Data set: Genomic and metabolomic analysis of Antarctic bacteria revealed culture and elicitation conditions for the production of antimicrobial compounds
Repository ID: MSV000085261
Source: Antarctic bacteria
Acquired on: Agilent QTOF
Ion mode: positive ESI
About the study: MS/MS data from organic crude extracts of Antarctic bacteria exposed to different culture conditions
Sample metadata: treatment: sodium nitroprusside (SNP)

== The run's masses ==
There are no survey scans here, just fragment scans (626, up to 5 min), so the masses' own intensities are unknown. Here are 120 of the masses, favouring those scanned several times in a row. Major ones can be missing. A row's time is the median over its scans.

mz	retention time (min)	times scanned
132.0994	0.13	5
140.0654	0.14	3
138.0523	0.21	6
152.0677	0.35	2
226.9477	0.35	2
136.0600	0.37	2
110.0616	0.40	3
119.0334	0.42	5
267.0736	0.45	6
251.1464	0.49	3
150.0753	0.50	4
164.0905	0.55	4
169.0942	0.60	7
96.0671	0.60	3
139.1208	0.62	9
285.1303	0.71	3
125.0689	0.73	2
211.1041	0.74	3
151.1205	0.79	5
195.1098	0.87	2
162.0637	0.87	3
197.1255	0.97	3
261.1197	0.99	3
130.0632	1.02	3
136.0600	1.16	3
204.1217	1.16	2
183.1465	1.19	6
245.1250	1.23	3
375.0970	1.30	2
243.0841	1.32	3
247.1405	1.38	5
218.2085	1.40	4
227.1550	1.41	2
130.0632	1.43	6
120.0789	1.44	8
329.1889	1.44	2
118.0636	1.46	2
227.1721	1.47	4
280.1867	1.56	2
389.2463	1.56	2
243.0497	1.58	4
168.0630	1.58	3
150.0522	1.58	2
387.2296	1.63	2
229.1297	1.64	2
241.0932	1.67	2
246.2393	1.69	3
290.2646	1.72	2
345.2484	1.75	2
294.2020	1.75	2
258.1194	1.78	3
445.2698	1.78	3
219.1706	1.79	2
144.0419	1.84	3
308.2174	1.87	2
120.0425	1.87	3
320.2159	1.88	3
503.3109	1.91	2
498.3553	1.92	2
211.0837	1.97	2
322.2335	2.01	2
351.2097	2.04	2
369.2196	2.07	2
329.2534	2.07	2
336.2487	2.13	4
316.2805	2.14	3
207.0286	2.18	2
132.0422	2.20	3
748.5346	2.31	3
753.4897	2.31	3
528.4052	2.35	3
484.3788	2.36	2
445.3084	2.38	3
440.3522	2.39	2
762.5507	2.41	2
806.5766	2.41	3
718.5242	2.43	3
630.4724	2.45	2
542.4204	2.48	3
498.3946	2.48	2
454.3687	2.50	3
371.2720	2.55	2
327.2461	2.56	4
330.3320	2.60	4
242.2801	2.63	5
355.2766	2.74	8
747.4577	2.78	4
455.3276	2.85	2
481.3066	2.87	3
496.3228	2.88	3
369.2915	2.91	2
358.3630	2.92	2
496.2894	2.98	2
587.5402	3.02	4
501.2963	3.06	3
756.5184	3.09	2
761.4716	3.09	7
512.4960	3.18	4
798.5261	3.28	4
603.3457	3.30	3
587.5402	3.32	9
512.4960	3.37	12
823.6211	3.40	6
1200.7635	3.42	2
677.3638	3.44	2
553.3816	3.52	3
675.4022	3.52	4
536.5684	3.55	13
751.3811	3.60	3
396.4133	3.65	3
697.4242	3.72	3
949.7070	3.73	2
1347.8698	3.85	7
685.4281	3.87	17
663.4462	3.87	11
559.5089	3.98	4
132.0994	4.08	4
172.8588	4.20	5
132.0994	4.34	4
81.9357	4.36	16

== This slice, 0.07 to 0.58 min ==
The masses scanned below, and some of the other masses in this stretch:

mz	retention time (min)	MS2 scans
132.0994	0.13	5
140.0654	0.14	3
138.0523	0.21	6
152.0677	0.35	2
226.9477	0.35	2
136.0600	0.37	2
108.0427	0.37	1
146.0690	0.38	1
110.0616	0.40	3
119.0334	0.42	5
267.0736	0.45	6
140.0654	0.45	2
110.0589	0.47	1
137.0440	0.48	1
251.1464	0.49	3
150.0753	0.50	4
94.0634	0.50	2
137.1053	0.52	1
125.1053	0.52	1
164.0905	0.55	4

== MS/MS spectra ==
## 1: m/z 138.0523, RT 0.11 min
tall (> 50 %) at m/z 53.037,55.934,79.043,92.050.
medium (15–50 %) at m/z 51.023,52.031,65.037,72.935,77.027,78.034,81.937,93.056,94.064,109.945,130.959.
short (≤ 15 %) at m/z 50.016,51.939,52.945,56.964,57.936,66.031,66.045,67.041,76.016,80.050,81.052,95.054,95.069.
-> No confident formula. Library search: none.

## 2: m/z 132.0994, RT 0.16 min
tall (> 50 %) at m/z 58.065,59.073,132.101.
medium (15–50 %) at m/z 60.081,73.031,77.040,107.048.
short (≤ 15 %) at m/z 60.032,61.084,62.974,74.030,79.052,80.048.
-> By mass alone: 60.081 C3H10N+, 58.065 C3H8N+. No confident formula. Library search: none.

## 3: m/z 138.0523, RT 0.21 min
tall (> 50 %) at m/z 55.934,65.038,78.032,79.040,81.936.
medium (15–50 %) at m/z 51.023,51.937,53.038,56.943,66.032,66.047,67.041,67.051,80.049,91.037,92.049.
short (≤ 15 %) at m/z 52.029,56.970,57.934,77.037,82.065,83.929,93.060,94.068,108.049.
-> Tentative composition C5H9NNaO2+. A better scan would help confirm this. Estimated probability 0.69.
Annotated peaks:
- 80.049: C5H6N+
- 78.032: C3H5NNa+ loss of C2H4O2
- 66.032: C2H5NNa+ loss of C3H4O2
- 65.038: C5H5+
- 53.038: C4H5+ loss of CH4NNaO2
- 51.023: C4H3+

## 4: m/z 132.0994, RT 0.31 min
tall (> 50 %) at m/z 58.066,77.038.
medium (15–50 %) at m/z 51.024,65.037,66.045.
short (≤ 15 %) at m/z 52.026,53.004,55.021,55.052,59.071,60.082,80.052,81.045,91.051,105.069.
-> Likely formula C6H13NO2 ([M+H]+, ion C6H14NO2+). Estimated probability 0.84.
Annotated peaks:
- 65.037: C5H5+
- 58.066: C3H8N+ loss of C3H6O2
- 53.004: C3HO+
- 51.024: C4H3+
Ranked candidates for C6H13NO2 [M+H]+:
- Alanine betaine, CC(C(=O)[O-])[N+](C)(C)C (10%)
- not listed (90%)

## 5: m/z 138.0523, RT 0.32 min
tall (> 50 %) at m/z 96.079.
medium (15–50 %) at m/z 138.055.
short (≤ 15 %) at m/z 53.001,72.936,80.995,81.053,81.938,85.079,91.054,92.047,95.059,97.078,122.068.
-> Tentative composition C7H8NO2+. Some main peaks are unassigned, so the spectrum may be mixed.

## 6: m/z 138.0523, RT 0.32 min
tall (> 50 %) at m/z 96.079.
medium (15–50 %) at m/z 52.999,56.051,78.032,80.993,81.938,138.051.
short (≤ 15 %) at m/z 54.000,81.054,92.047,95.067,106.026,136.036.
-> Tentative composition C5H9NNaO2+. A better scan would help confirm this. Some main peaks are unassigned, so the spectrum may be mixed.

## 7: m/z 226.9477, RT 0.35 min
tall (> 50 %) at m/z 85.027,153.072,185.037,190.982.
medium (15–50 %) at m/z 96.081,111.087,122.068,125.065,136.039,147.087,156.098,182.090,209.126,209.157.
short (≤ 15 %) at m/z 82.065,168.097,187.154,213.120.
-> No confident formula. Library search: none.

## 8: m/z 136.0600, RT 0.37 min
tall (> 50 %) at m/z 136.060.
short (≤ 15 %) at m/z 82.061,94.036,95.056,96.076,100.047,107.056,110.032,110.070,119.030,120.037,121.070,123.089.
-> Tentative composition C4H10NO4+. A better scan would help confirm this.

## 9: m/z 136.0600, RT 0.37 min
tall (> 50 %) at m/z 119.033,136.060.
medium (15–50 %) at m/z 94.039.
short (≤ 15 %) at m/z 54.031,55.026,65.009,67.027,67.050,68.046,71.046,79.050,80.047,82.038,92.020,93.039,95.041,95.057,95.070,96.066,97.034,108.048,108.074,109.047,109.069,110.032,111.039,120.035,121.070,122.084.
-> Tentative composition C4H10NO4+. Estimated probability 0.87.
Annotated peaks:
- 136.060: precursor
- 119.033: C4H7O4+ loss of NH3

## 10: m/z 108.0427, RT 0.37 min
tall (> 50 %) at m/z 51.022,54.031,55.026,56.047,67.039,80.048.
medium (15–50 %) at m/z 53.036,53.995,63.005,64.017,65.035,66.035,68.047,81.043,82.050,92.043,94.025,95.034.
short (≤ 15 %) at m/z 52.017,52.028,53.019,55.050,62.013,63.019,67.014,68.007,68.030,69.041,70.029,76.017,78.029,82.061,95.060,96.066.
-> Precursor loses CO to 80.048, CH4O to 76.017. By mass alone: 70.029 C3H4NO+, 66.035 C4H4N+, 52.017 C3H2N+. No confident formula. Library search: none.

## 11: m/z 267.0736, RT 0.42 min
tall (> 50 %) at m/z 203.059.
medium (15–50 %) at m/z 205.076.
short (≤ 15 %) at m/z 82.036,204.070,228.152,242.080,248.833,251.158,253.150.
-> Tentative composition C10H16N2NaO3S+. A better scan would help confirm this. Estimated probability 0.61.
Annotated peaks:
- 205.076: C9H14N2NaS+ loss of CH2O3
- 204.070: C8H14NO3S+ loss of C2H2NNa
- 203.059: C9H12N2NaS+ loss of CH2O2 + H2O
Ranked candidates for C10H16N2O3S [M+Na]+:
- Cyclo(L-Pro-OMet), C[S+]([O-])CCC1NC(=O)C2CCCN2C1=O (22%)
- not listed (78%)

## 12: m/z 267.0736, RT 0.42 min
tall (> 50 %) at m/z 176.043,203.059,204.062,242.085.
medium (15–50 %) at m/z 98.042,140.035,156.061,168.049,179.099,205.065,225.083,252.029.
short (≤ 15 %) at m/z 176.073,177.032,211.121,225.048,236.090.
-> Tentative composition C10H16N2NaO3S+. A better scan would help confirm this. Estimated probability 0.61.
Annotated peaks:
- 204.062: C9H11NNaO3+ loss of CH5NS
- 203.059: C9H12N2NaS+ loss of CH2O2 + H2O
- 140.035: C6H6NO3+
Ranked candidates for C10H16N2O3S [M+Na]+:
- Cyclo(L-Pro-OMet), C[S+]([O-])CCC1NC(=O)C2CCCN2C1=O (22%)
- not listed (78%)

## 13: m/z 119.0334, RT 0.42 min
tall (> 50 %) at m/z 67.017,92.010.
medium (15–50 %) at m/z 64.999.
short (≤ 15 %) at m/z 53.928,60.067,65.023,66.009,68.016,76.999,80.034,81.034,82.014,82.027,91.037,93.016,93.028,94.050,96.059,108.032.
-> By mass alone: 91.037 C3H7O3+. Tentative formulas, best first: C4H7O4+ 0.28. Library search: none.

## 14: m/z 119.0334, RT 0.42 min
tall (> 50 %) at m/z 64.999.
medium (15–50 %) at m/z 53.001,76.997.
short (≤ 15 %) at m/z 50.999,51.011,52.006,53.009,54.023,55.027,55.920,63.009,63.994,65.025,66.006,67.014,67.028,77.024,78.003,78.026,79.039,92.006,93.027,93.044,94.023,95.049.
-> Tentative composition C4H7O4+.

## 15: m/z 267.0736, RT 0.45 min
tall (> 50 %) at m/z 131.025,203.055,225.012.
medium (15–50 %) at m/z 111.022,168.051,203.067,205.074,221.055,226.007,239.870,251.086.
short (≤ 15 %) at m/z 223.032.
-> Tentative composition C10H16N2NaO3S+. A better scan would help confirm this. Estimated probability 0.59.
Annotated peaks:
- 203.067: C10H12NaO3+ loss of H4N2S
Ranked candidates for C10H16N2O3S [M+Na]+:
- Cyclo(L-Pro-OMet), C[S+]([O-])CCC1NC(=O)C2CCCN2C1=O (22%)
- not listed (78%)

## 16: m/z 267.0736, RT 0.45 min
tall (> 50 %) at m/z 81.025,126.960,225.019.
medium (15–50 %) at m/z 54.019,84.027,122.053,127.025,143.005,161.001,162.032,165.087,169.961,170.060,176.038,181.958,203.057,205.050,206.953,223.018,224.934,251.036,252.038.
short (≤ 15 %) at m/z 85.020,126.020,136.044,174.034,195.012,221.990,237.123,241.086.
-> Tentative composition C10H16N2NaO3S+. A better scan would help confirm this.

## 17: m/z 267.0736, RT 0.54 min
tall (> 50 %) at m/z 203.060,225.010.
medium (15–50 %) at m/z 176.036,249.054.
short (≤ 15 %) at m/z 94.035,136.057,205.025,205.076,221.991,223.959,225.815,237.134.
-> Tentative composition C10H16N2NaO3S+. A better scan would help confirm this. Estimated probability 0.63.
Annotated peaks:
- 203.060: C9H12N2NaS+ loss of CH2O2 + H2O
Ranked candidates for C10H16N2O3S [M+Na]+:
- Cyclo(L-Pro-OMet), C[S+]([O-])CCC1NC(=O)C2CCCN2C1=O (22%)
- not listed (78%)

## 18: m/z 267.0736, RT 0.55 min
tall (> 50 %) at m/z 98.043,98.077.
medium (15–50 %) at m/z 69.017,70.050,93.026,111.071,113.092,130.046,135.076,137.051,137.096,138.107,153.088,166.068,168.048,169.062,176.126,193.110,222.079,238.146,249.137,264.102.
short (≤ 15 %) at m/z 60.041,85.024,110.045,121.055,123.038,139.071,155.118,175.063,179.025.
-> Tentative composition C10H16N2NaO3S+. A better scan would help confirm this. Estimated probability 0.65.
Annotated peaks:
- 179.025: C6H8N2NaOS+ loss of C4H8O2
- 168.048: C8H10NOS+ loss of C2H6NNaO2
- 166.068: C9H12NS+
- 155.118: C8H15N2O+
- 153.088: C7H14NaO2+
- 137.096: C9H13O+
- 135.076: C4H11N2O3+
- 130.046: C3H9NNaO3+
Ranked candidates for C10H16N2O3S [M+Na]+:
- Cyclo(L-Pro-OMet), C[S+]([O-])CCC1NC(=O)C2CCCN2C1=O (22%)
- not listed (78%)

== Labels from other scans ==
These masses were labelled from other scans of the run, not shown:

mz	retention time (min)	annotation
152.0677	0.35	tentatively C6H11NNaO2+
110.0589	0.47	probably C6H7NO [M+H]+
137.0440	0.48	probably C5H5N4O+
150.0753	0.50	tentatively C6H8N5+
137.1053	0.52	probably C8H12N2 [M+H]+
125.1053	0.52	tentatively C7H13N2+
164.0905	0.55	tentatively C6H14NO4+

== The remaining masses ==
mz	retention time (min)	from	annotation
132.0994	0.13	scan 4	probably C6H13NO2 [M+H]+
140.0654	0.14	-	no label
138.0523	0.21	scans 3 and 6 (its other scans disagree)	tentatively C5H9NNaO2+
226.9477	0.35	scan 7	no label
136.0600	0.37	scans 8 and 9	tentatively C4H10NO4+
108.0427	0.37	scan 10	no label
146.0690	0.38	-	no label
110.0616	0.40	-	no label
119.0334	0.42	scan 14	tentatively C4H7O4+
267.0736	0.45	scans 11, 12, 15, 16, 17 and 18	tentatively C10H16N2NaO3S+
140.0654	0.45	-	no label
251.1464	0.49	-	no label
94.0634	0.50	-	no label